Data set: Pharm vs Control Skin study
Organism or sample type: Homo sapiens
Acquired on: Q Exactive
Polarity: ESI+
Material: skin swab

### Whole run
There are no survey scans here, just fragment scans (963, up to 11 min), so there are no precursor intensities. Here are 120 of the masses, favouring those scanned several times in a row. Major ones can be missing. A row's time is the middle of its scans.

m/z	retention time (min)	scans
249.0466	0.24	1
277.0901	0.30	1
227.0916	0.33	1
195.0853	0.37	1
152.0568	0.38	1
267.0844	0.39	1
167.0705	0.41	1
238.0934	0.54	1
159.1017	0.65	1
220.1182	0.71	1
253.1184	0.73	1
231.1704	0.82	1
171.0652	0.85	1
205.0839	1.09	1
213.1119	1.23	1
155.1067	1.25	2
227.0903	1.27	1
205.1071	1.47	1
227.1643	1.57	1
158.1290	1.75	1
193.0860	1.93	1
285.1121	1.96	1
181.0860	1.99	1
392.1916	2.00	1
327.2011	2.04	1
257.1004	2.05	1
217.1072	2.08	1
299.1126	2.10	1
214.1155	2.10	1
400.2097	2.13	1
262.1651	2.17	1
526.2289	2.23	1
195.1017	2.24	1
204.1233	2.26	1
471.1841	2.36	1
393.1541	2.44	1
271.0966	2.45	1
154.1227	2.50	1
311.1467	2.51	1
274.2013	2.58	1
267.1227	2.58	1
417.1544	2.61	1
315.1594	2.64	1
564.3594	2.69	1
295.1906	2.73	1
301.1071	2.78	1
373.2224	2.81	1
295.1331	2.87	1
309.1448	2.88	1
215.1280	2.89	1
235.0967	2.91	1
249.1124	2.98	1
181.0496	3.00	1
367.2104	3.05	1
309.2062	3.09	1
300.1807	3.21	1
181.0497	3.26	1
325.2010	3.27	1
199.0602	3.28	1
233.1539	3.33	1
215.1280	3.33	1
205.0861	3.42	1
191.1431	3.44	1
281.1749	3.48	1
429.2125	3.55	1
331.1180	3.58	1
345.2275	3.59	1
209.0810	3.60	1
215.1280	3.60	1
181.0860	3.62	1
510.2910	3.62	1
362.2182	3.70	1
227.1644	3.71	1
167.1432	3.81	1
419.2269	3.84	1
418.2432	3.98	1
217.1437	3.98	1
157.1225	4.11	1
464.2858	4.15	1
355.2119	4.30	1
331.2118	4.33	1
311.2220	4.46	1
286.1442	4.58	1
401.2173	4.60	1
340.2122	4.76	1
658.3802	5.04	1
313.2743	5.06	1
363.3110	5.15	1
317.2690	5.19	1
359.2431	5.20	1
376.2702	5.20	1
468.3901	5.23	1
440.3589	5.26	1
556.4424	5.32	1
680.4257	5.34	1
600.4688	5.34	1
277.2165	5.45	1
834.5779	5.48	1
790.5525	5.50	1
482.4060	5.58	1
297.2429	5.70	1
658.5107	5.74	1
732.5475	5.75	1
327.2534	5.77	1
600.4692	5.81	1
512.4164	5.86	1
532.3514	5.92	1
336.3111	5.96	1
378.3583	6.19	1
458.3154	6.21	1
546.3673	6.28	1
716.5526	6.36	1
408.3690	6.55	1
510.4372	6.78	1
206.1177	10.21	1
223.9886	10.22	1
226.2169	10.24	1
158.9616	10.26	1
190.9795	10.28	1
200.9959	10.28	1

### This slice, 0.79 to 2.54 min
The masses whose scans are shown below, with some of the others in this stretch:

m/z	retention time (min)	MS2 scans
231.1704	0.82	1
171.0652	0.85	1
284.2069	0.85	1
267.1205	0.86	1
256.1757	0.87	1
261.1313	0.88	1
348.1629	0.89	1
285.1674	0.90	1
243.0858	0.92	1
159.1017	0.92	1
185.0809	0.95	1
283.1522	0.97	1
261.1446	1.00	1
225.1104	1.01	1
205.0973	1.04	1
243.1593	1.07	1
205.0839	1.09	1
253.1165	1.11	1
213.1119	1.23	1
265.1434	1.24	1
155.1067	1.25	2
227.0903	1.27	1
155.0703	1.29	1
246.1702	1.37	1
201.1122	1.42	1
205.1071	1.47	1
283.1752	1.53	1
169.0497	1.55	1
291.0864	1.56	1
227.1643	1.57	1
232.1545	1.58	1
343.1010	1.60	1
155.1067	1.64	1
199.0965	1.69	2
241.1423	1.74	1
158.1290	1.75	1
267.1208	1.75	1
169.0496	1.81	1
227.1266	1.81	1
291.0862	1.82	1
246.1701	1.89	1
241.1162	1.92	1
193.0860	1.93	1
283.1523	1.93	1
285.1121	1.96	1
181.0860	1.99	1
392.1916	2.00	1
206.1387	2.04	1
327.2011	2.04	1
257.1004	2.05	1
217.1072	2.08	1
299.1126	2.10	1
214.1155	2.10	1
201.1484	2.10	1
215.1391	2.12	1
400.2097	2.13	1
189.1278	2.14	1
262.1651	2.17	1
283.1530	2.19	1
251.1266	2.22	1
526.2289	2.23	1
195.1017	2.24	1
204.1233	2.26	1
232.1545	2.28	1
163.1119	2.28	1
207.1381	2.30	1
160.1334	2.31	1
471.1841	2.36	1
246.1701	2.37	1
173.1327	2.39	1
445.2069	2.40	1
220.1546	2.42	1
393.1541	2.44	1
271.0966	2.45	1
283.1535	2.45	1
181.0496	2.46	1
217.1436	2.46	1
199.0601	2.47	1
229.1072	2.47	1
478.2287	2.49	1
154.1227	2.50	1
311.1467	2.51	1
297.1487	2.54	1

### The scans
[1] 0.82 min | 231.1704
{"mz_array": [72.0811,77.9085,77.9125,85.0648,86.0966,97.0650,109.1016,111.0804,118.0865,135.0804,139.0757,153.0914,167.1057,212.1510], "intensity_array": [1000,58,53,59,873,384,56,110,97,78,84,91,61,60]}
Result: [M+H]+ of C11H22N2O3; a weak lead is ValylIsoleucine, CCC(C)C(NC(=O)C(N)C(C)C)C(=O)O or something close to it. Confidence 0.51. Likely class: Carboxylic acids and derivatives.
Assigned peaks:
- 72.0811 = C4H10N+ (C7H13NO3 lost)
- 85.0648 = C5H9O+ (C6H14N2O2 lost)
- 86.0966 = C5H12N+ (C6H11NO3 lost)
- 97.0650 = C6H9O+ (C5H14N2O2 lost)
- 109.1016 = C8H13+ (C3H10N2O3 lost)
- 111.0804 = C7H11O+ (C4H12N2O2 lost)
- 118.0865 = C5H12NO2+ (C6H11NO lost)
- 135.0804 = C9H11O+
- 139.0757 = C8H11O2+
- 153.0914 = C9H13O2+

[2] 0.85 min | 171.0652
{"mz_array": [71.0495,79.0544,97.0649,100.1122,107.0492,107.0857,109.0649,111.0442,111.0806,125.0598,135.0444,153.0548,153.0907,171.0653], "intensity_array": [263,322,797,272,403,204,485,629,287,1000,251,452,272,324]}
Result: Likely formula C8H10O4 ([M+H]+, ion C8H11O4+). Confidence 0.77.
Assigned peaks:
- 71.0495 = C4H7O+ (C4H4O3 lost)
- 79.0544 = C6H7+ (C2H4O4 lost)
- 97.0649 = C6H9O+ (C2H2O3 lost)
- 107.0492 = C7H7O+ (CH2O2 + H2O lost)
- 109.0649 = C7H9O+ (CH2O3 lost)
- 111.0442 = C6H7O2+ (C2H4O2 lost)
- 125.0598 = C7H9O2+ (CH2O2 lost)
- 135.0444 = C8H7O2+ (2 H2O lost)
- 153.0548 = C8H9O3+ (H2O lost)
- 171.0653 = precursor
Chance of each structure for C8H10O4 [M+H]+:
- 7% 3,4-dihydroxyphenylglycol, OCC(O)c1ccc(O)c(O)c1
- 3% 1,6-dihydroxy-2-methylcyclohexa-2,4-dienecarboxylic acid, CC1=CC=CC(O)C1(O)C(=O)O
- 90% none of these

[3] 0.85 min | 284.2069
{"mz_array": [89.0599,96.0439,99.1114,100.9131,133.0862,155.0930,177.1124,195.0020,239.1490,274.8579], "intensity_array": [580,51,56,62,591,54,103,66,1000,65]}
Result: [M+NH4]+ of C12H26O6; best candidate, uncertain: 3,6,9,12,15-Pentaoxaheptadecan-1-ol, CCOCCOCCOCCOCCOCCO. Confidence 0.53.
Assigned peaks:
- 89.0599 = C4H9O2+
- 133.0862 = C6H13O3+
- 239.1490 = C10H23O6+ (C2H7N lost)
Chance of each structure for C12H26O6 [M+NH4]+:
- 53% 3,6,9,12,15-Pentaoxaheptadecan-1-ol, CCOCCOCCOCCOCCOCCO
- 47% none of these

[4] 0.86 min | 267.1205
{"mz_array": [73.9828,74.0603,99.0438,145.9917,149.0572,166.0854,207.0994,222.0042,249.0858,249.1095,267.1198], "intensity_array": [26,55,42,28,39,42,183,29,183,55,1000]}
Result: Tentative composition C12H20NaO5+. This scan alone may not settle the call.

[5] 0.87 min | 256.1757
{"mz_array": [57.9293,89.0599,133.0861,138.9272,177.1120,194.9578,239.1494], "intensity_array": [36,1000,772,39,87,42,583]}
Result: C10H22O6, seen as [M+NH4]+; assigned to pentaethylene glycol, OCCOCCOCCOCCOCCO. Confidence 0.91.
Assigned peaks:
- 89.0599 = C4H9O2+ from *CCOCCO
- 133.0861 = C6H13O3+ from *CCOCCOCCO
- 177.1120 = C8H17O4+ from *CCOCCOCCOCCO
- 239.1494 = C10H23O6+ (NH3 lost)
Chance of each structure for C10H22O6 [M+NH4]+:
- 91% pentaethylene glycol, OCCOCCOCCOCCOCCO
- 9% none of these

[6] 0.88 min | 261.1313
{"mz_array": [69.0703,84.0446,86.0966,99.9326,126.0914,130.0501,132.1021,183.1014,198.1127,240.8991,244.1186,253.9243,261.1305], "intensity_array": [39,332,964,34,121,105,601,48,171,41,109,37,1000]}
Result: Appears at about the same time as scan 5, and together they fit one molecule, C10H22O6, as [M+NH4]+ there and [M+Na]+ here. Without that clue: Fragments with one fitting formula: 132.1021 C6H14NO2+, 126.0914 C7H12NO+, 86.0966 C5H12N+, 84.0446 C4H6NO+. No confident formula. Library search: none.

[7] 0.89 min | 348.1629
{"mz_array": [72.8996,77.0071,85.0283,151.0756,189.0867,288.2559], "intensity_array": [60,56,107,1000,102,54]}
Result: Fragments with one fitting formula: 151.0756 C9H11O2+, 85.0283 C4H5O2+. Candidate ion formulas, none certain: C19H26NO3S+ 0.36. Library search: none.

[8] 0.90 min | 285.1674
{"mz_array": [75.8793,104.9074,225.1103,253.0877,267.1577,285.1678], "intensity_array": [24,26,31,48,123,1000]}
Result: Tentative composition C13H26NaO5+. Confidence 0.78.
Assigned peaks:
- 225.1103 = C10H18NaO4+ (C3H8O lost)
- 267.1577 = C13H24NaO4+ (H2O lost)
- 285.1678 = precursor

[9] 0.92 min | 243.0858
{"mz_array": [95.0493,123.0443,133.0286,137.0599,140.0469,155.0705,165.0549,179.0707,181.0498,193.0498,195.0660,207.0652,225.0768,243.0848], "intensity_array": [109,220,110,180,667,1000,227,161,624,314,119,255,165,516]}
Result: Losses from the precursor: 2 H2O to 207.0652, CH2O2 + H2O to 179.0707. Candidate ion formulas, none certain: C11H15O6+ 0.88. The first would be C11H14O6 as [M+H]+. Assuming C11H15O6+: assigned product ions: 225.0768 C11H13O5+, 207.0652 C11H11O4+, 195.0660 C10H11O4+, 193.0498 C10H9O4+, 181.0498 C9H9O4+, 179.0707 C10H11O3+, 165.0549 C9H9O3+, 155.0705 C8H11O3+, 137.0599 C8H9O2+, 133.0286 C8H5O2+, 123.0443 C7H7O2+, 95.0493 C6H7O+. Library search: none. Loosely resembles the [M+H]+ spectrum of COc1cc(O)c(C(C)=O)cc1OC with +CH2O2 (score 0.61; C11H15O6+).

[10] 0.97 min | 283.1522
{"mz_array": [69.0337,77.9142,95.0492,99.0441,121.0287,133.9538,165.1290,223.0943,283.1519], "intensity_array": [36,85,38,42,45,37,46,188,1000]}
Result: Tentative composition C13H24NaO5+. This scan alone may not settle the call. Confidence 0.85.
Assigned peaks:
- 69.0337 = C4H5O+
- 95.0492 = C6H7O+
- 99.0441 = C5H7O2+ (C8H17NaO3 lost)
- 121.0287 = C7H5O2+
- 223.0943 = C10H16NaO4+ (C3H8O lost)
- 283.1519 = precursor

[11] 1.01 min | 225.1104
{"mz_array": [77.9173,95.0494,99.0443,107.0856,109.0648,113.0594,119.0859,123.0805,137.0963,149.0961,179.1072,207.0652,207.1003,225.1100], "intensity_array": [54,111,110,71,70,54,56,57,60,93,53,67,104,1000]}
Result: Tentative composition C10H18NaO4+. This spectrum alone may not be enough to confirm it. Confidence 0.74.
Assigned peaks:
- 95.0494 = C6H7O+
- 99.0443 = C5H7O2+ (C5H11NaO2 lost)
- 107.0856 = C8H11+
- 109.0648 = C7H9O+
- 113.0594 = C6H9O2+ (C4H9NaO2 lost)
- 119.0859 = C9H11+
- 137.0963 = C9H13O+
- 149.0961 = C10H13O+
- 207.1003 = C10H16NaO3+ (H2O lost)
- 225.1100 = precursor

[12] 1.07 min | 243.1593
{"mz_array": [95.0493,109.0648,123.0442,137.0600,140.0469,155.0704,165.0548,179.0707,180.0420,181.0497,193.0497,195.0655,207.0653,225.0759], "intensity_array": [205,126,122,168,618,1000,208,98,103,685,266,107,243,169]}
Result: Tentative composition C13H23O4+. Confidence 0.77.
Assigned peaks:
- 95.0493 = C6H7O+ (C7H16O3 lost)
- 109.0648 = C7H9O+ (C6H14O3 lost)
- 123.0442 = C7H7O2+
- 140.0469 = C7H8O3+•
- 155.0704 = C8H11O3+ (C5H12O lost)

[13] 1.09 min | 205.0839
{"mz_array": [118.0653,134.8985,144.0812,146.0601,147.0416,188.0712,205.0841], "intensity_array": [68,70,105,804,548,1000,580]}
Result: Ion formula C10H14NaO3+; adduct and structure open. Another ion of the same compound would help confirm this. Much of the strong signal is not assigned to this ion.

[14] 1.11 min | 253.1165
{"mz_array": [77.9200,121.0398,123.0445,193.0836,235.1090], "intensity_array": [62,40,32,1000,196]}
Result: Tentative composition C10H18N2NaO4+. This scan alone may not settle the call. Confidence 0.78.
Assigned peaks:
- 193.0836 = C9H14NaO3+ (CH4N2O lost)

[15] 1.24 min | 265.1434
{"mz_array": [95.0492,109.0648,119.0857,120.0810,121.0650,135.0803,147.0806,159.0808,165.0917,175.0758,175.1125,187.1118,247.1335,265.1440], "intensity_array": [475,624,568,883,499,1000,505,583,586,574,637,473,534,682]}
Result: Losses from the precursor: H2O to 247.1335, C6H10O4 to 119.0857. Fragments with one fitting formula: 165.0917 C10H13O2+, 135.0803 C9H11O+, 121.0650 C8H9O+, 120.0810 C8H10N+, 119.0857 C9H11+, 109.0648 C7H9O+, 95.0492 C6H7O+. No confident formula. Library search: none.

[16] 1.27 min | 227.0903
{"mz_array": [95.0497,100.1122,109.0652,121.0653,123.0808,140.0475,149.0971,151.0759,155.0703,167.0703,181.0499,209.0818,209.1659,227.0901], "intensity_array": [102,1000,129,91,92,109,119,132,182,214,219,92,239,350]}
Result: Losses from the precursor: C2H4O2 to 167.0703. Fragments with one fitting formula: 155.0703 C8H11O3+, 151.0759 C9H11O2+, 121.0653 C8H9O+, 109.0652 C7H9O+, 95.0497 C6H7O+. No confident formula. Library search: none.

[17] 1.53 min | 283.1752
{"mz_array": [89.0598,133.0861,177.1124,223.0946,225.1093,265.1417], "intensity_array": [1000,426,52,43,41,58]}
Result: [M+H]+ of C12H26O7, probably Hexaethylene glycol, OCCOCCOCCOCCOCCOCCO. Confidence 0.82. Likely class: Organooxygen compounds.
Assigned peaks:
- 89.0598 = C4H9O2+ from *CCOCCO
- 133.0861 = C6H13O3+ from *CCOCCOCCO
- 177.1124 = C8H17O4+ from *CCOCCOCCOCCO
Chance of each structure for C12H26O7 [M+H]+:
- 82% Hexaethylene glycol, OCCOCCOCCOCCOCCOCCO
- 18% none of these

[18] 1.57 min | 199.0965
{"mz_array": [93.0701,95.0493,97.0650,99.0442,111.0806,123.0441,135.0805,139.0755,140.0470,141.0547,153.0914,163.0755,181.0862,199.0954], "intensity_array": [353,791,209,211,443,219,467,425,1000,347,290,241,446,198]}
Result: Likely formula C10H14O4 ([M+H]+, ion C10H15O4+). This scan alone may not settle the call. Confidence 0.81.
Assigned peaks:
- 93.0701 = C7H9+ (C3H6O4 lost)
- 95.0493 = C6H7O+ (C4H8O3 lost)
- 97.0650 = C6H9O+ (C4H6O3 lost)
- 99.0442 = C5H7O2+ (C5H8O2 lost)
- 111.0806 = C7H11O+ (C3H4O3 lost)
- 123.0441 = C7H7O2+ (C3H8O2 lost)
- 135.0805 = C9H11O+ (CH2O2 + H2O lost)
- 139.0755 = C8H11O2+ (C2H4O2 lost)
- 140.0470 = C7H8O3+•
- 141.0547 = C7H9O3+ (C3H6O lost)
- 153.0914 = C9H13O2+ (CH2O2 lost)
- 163.0755 = C10H11O2+ (2 H2O lost)
- 181.0862 = C10H13O3+ (H2O lost)
- 199.0954 = precursor

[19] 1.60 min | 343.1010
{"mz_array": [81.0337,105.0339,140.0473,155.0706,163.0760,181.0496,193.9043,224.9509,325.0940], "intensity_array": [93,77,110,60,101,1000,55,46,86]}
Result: [M+H-H2O]+ of C15H20O10; a weak lead is COc1cc(C(=O)OCC2OC(O)C(O)C(O)C2O)cc(OC)c1O or something close to it. Confidence 0.56. Likely class: Tannins.
Assigned peaks:
- 81.0337 = C5H5O+
- 105.0339 = C7H5O+
- 140.0473 = C7H8O3+•
- 155.0706 = C8H11O3+ (C7H8O6 lost)
- 163.0760 = C10H11O2+ (C5H8O7 lost)
- 181.0496 = C9H9O4+ (C6H10O5 lost)

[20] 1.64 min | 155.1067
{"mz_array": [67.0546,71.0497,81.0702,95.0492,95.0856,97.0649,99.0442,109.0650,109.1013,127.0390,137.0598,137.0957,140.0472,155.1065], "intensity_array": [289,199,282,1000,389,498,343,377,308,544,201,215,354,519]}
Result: Likely formula C9H14O2 ([M+H]+, ion C9H15O2+). Confidence 0.83.
Assigned peaks:
- 67.0546 = C5H7+ (C4H8O2 lost)
- 71.0497 = C4H7O+ (C5H8O lost)
- 81.0702 = C6H9+ (C3H6O2 lost)
- 95.0492 = C6H7O+ (C3H8O lost)
- 95.0856 = C7H11+ (C2H4O2 lost)
- 97.0649 = C6H9O+ (C3H6O lost)
- 99.0442 = C5H7O2+ (C4H8 lost)
- 109.0650 = C7H9O+ (C2H6O lost)
- 109.1013 = C8H13+ (CH2O2 lost)
- 137.0957 = C9H13O+ (H2O lost)
- 155.1065 = precursor

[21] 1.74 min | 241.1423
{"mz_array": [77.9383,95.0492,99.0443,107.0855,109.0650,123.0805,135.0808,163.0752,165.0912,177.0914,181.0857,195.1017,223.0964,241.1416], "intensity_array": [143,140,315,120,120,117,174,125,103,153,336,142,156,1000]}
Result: Losses from the precursor: C2H6O to 195.1017. Fragments with one fitting formula: 165.0912 C10H13O2+, 135.0808 C9H11O+, 109.0650 C7H9O+, 107.0855 C8H11+, 99.0443 C5H7O2+, 95.0492 C6H7O+. No confident formula. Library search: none.

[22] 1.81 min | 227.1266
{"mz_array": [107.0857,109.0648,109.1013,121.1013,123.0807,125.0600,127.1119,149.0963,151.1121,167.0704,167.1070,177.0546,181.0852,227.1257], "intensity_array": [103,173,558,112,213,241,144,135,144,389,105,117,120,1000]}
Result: Losses from the precursor: C2H6O to 181.0852. Fragments with one fitting formula: 167.1070 C10H15O2+, 151.1121 C10H15O+, 149.0963 C10H13O+, 127.1119 C8H15O+, 125.0600 C7H9O2+, 121.1013 C9H13+, 109.1013 C8H13+, 109.0648 C7H9O+, 107.0857 C8H11+. No confident formula. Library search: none.

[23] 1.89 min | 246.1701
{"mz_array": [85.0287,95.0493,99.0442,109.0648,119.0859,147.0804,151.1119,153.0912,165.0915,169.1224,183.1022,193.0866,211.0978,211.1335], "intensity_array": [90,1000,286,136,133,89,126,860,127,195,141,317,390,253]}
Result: Likely formula C12H20O4 ([M+NH4]+, ion C12H24NO4+). This scan alone may not settle the call. Confidence 0.91.
Assigned peaks:
- 85.0287 = C4H5O2+ (C8H19NO2 lost)
- 95.0493 = C6H7O+
- 99.0442 = C5H7O2+ (C7H17NO2 lost)
- 109.0648 = C7H9O+
- 119.0859 = C9H11+
- 147.0804 = C10H11O+
- 151.1119 = C10H15O+
- 153.0912 = C9H13O2+
- 165.0915 = C10H13O2+
- 169.1224 = C10H17O2+ (C2H7NO2 lost)
- 183.1022 = C10H15O3+
- 211.1335 = C12H19O3+ (H2O + NH3 lost)
Chance of each structure for C12H20O4 [M+NH4]+:
- 10% CC(=O)CCC(=O)CCCCCCC(=O)O (in silico)
- 90% none of these

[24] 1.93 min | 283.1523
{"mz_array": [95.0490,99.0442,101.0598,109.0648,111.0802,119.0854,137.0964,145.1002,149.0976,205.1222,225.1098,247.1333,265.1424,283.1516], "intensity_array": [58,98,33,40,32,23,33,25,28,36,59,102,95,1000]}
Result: Likely formula C13H24O5 ([M+Na]+, ion C13H24NaO5+). This scan alone may not settle the call. Confidence 0.81.
Assigned peaks:
- 95.0490 = C6H7O+
- 99.0442 = C5H7O2+ (C8H17NaO3 lost)
- 101.0598 = C5H9O2+ (C8H15NaO3 lost)
- 109.0648 = C7H9O+
- 111.0802 = C7H11O+ (C6H13NaO4 lost)
- 119.0854 = C9H11+
- 137.0964 = C9H13O+
- 205.1222 = C13H17O2+
- 225.1098 = C10H18NaO4+ (C3H6O lost)
- 265.1424 = C13H22NaO4+ (H2O lost)
- 283.1516 = precursor

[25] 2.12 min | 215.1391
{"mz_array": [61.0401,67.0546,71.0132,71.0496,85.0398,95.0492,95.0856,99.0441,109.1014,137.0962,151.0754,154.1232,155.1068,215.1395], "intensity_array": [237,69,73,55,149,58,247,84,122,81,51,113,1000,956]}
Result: [M+H]+ of C10H18N2O3; best candidate, uncertain: Dethiobiotin, CC1NC(=O)NC1CCCCCC(=O)O. Confidence 0.58.
Assigned peaks:
- 67.0546 = C5H7+ (C5H12N2O3 lost)
- 71.0132 = C3H3O2+ (C7H16N2O lost)
- 71.0496 = C4H7O+ (C6H12N2O2 lost)
- 85.0398 = C3H5N2O+ (C7H14O2 lost)
- 95.0492 = C6H7O+ (C4H12N2O2 lost)
- 95.0856 = C7H11+ (C3H8N2O3 lost)
- 99.0441 = C5H7O2+ (C5H12N2O lost)
- 109.1014 = C8H13+ (C2H6N2O3 lost)
- 137.0962 = C9H13O+ (CH6N2O2 lost)
- 151.0754 = C9H11O2+
- 154.1232 = C9H16NO+ (CH3NO2 lost)
- 155.1068 = C9H15O2+ (CH4N2O lost)
- 215.1395 = precursor
Chance of each structure for C10H18N2O3 [M+H]+:
- 58% Dethiobiotin, CC1NC(=O)NC1CCCCCC(=O)O
- 42% none of these

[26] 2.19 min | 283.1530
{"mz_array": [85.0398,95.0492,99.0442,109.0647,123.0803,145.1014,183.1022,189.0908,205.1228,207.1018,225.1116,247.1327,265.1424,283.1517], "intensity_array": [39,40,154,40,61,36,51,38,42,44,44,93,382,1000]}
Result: Losses from the precursor: H2O to 265.1424, 2 H2O to 247.1327. Fragments with one fitting formula: 145.1014 C11H13+, 109.0647 C7H9O+, 99.0442 C5H7O2+, 95.0492 C6H7O+, 85.0398 C3H5N2O+. No confident formula. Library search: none.

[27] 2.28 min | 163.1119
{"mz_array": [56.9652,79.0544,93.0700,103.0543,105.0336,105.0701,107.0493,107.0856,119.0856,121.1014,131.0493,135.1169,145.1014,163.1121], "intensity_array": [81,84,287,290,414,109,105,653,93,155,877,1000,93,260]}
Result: Ion formula C11H15O+; adduct and structure open. Confidence 1.00.
Assigned peaks:
- 79.0544 = C6H7+ (C5H8O lost)
- 93.0700 = C7H9+ (C4H6O lost)
- 103.0543 = C8H7+ (C3H8O lost)
- 105.0336 = C7H5O+ (C4H10 lost)
- 105.0701 = C8H9+ (C3H6O lost)
- 107.0493 = C7H7O+ (C4H8 lost)
- 107.0856 = C8H11+ (C3H4O lost)
- 119.0856 = C9H11+ (C2H4O lost)
- 121.1014 = C9H13+ (C2H2O lost)
- 135.1169 = C10H15+ (CO lost)
- 145.1014 = C11H13+ (H2O lost)
- 163.1121 = precursor

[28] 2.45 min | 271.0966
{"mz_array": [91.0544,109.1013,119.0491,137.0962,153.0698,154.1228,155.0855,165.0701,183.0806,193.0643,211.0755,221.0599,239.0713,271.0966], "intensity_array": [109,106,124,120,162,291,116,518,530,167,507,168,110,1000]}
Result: [M+H]+ of C16H14O4; a weak lead is COc1cc(C=Cc2ccc(O)c(C=O)c2)ccc1O or something close to it. Confidence 0.50. Likely class: Stilbenes.
Assigned peaks:
- 91.0544 = C7H7+ (C9H8O4 lost)
- 119.0491 = C8H7O+ (C8H8O3 lost)
- 153.0698 = C12H9+ (C4H6O4 lost)
- 155.0855 = C12H11+ (C4H4O4 lost)
- 165.0701 = C13H9+ (C3H6O4 lost)
- 183.0806 = C13H11O+ (C3H4O3 lost)
- 193.0643 = C14H9O+ (C2H6O3 lost)
- 211.0755 = C14H11O2+ (C2H4O2 lost)
- 221.0599 = C15H9O2+
- 239.0713 = C15H11O3+ (CH4O lost)
- 271.0966 = precursor
Chance of each structure for C16H14O4 [M+H]+:
- 12% COc1cc(C=Cc2ccc(O)c(C=O)c2)ccc1O
- 5% COc1cc(C=Cc2ccc(O)cc2)cc(C=O)c1O (in silico)
- 83% none of these

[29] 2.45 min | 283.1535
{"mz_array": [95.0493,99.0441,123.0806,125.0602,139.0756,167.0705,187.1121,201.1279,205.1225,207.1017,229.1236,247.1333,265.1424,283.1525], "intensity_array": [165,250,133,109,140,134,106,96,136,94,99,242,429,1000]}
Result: Losses from the precursor: H2O to 265.1424, 2 H2O to 247.1333. Fragments with one fitting formula: 167.0705 C9H11O3+, 139.0756 C8H11O2+, 125.0602 C7H9O2+, 99.0441 C5H7O2+, 95.0493 C6H7O+. No confident formula. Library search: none.

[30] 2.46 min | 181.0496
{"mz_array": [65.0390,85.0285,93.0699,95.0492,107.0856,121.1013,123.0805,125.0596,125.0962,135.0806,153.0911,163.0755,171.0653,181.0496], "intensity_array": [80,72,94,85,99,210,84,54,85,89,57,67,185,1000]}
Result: Ion formula C9H9O4+; adduct and structure open. Possibly formed in the source.

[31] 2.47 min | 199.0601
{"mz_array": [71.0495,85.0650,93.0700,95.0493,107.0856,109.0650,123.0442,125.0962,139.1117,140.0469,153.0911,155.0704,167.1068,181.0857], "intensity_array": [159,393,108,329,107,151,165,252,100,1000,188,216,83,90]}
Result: [M+H]+ of C9H10O5; a weak lead is Syringic acid, COc1cc(C(=O)O)cc(OC)c1O or something close to it. Confidence 0.54. Likely class: Benzene and substituted derivatives.
Assigned peaks:
- 71.0495 = C4H7O+ (C5H4O4 lost)
- 85.0650 = C5H9O+ (C4H2O4 lost)
- 93.0700 = C7H9+ (C2H2O5 lost)
- 95.0493 = C6H7O+ (C3H4O4 lost)
- 109.0650 = C7H9O+ (C2H2O4 lost)
- 123.0442 = C7H7O2+ (C2H4O3 lost)
- 140.0469 = C7H8O3+•
- 155.0704 = C8H11O3+ (CO2 lost)
Chance of each structure for C9H10O5 [M+H]+:
- 42% Syringic acid, COc1cc(C(=O)O)cc(OC)c1O
- 12% 3-Hydroxy-4,5-dimethoxybenzoic acid, COc1cc(C(=O)O)cc(O)c1OC
- 46% none of these

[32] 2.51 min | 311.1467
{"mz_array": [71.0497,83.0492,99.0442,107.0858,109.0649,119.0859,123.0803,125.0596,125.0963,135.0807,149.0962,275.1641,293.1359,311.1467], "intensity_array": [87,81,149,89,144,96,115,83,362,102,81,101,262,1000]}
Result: Likely formula C14H24O6 ([M+Na]+, ion C14H24NaO6+). Confidence 0.90.
Assigned peaks:
- 71.0497 = C4H7O+
- 83.0492 = C5H7O+
- 99.0442 = C5H7O2+
- 107.0858 = C8H11+
- 109.0649 = C7H9O+
- 119.0859 = C9H11+
- 125.0596 = C7H9O2+ (C7H15NaO4 lost)
- 125.0963 = C8H13O+ (C6H11NaO5 lost)
- 135.0807 = C9H11O+
- 149.0962 = C10H13O+
- 293.1359 = C14H22NaO5+ (H2O lost)
- 311.1467 = precursor

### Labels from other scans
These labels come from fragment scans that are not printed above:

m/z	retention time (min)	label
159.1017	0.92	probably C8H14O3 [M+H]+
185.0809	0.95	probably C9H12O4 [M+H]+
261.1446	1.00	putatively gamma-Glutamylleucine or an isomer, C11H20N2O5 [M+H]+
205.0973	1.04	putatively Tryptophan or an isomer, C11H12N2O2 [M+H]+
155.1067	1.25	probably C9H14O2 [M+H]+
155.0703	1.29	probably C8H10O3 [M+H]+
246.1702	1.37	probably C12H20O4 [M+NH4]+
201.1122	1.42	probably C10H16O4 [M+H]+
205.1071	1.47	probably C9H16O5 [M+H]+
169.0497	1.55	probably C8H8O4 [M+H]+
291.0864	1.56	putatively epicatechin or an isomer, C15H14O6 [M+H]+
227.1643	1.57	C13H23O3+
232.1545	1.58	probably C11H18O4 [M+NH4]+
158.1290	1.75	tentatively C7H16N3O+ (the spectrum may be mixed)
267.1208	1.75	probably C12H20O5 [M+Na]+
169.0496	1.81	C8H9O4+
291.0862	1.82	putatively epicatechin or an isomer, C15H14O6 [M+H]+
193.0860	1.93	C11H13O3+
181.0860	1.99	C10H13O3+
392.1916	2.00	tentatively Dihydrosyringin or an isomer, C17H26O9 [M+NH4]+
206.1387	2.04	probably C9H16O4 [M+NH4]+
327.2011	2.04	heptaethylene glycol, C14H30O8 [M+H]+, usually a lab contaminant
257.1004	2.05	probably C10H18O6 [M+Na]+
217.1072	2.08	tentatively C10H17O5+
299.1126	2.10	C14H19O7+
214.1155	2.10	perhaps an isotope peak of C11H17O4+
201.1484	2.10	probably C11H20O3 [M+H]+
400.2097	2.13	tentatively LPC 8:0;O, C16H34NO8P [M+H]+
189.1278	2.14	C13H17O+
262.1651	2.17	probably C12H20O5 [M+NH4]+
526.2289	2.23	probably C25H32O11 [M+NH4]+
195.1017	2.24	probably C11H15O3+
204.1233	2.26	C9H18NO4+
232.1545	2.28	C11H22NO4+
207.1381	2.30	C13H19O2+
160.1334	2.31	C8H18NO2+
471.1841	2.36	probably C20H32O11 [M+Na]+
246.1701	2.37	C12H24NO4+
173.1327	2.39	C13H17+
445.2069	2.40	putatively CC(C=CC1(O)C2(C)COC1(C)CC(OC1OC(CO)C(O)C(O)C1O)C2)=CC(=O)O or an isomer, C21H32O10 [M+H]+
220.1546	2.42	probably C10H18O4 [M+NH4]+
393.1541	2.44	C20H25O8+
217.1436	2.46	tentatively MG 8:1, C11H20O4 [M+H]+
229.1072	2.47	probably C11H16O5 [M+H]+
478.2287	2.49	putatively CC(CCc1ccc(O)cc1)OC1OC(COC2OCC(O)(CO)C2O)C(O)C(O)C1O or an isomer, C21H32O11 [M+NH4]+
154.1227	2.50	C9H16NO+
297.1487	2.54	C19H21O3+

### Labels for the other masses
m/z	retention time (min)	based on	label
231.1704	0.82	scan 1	tentatively ValylIsoleucine or an isomer, C11H22N2O3 [M+H]+
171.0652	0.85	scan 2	probably C8H10O4 [M+H]+
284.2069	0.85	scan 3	tentatively 3,6,9,12,15-Pentaoxaheptadecan-1-ol, C12H26O6 [M+NH4]+, usually a lab contaminant
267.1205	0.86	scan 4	tentatively C12H20NaO5+
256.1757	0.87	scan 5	pentaethylene glycol, C10H22O6 [M+NH4]+, usually a lab contaminant
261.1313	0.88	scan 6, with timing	probably [M+Na]+ of the molecule that gives 256.1757 (pentaethylene glycol), usually a lab contaminant
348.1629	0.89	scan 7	unknown
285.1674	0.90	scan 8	tentatively C13H26NaO5+
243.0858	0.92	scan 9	unknown
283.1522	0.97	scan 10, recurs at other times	tentatively C13H24NaO5+ (perhaps background, or a peak's tail)
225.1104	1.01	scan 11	tentatively C10H18NaO4+
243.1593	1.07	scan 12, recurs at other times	tentatively C13H23O4+ (perhaps background, or a peak's tail)
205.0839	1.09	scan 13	probably C10H14NaO3+ (the spectrum may be mixed)
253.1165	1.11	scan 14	tentatively C10H18N2NaO4+
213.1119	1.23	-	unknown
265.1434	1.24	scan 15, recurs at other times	unknown (perhaps background, or a peak's tail)
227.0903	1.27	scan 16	unknown
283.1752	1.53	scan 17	likely Hexaethylene glycol, C12H26O7 [M+H]+, usually a lab contaminant
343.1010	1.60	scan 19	tentatively COc1cc(C(=O)OCC2OC(O)C(O)C(O)C2O)cc(OC)c1O or an isomer, C15H20O10 [M+H-H2O]+
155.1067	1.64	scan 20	probably C9H14O2 [M+H]+
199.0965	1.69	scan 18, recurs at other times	probably C10H14O4 [M+H]+ (perhaps background, or a peak's tail)
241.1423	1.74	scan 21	unknown
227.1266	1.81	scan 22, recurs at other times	unknown (perhaps background, or a peak's tail)
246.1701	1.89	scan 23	probably C12H20O4 [M+NH4]+
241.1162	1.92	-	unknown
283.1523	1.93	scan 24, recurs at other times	probably C13H24O5 [M+Na]+ (perhaps background, or a peak's tail)
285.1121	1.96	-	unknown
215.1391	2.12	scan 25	tentatively Dethiobiotin, C10H18N2O3 [M+H]+
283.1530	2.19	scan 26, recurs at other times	unknown (perhaps background, or a peak's tail)
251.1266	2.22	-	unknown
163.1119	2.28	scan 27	C11H15O+
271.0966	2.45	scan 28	tentatively COc1cc(C=Cc2ccc(O)c(C=O)c2)ccc1O or an isomer, C16H14O4 [M+H]+
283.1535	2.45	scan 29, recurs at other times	unknown (perhaps background, or a peak's tail)
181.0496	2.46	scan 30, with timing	probably [M+H-H2O]+ of the molecule that gives 199.0601 (tentatively Syringic acid or an isomer)
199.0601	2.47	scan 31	tentatively Syringic acid or an isomer, C9H10O5 [M+H]+
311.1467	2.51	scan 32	probably C14H24O6 [M+Na]+

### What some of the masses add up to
- At 0.87 min, 2 masses probably come from one molecule, pentaethylene glycol (C10H22O6), usually a lab contaminant: 256.1757 [M+NH4]+ and 261.1313 [M+Na]+.
- At 2.47 min, 2 masses probably come from one molecule, tentatively Syringic acid or an isomer (C9H10O5): 199.0601 [M+H]+ and 181.0496 [M+H-H2O]+.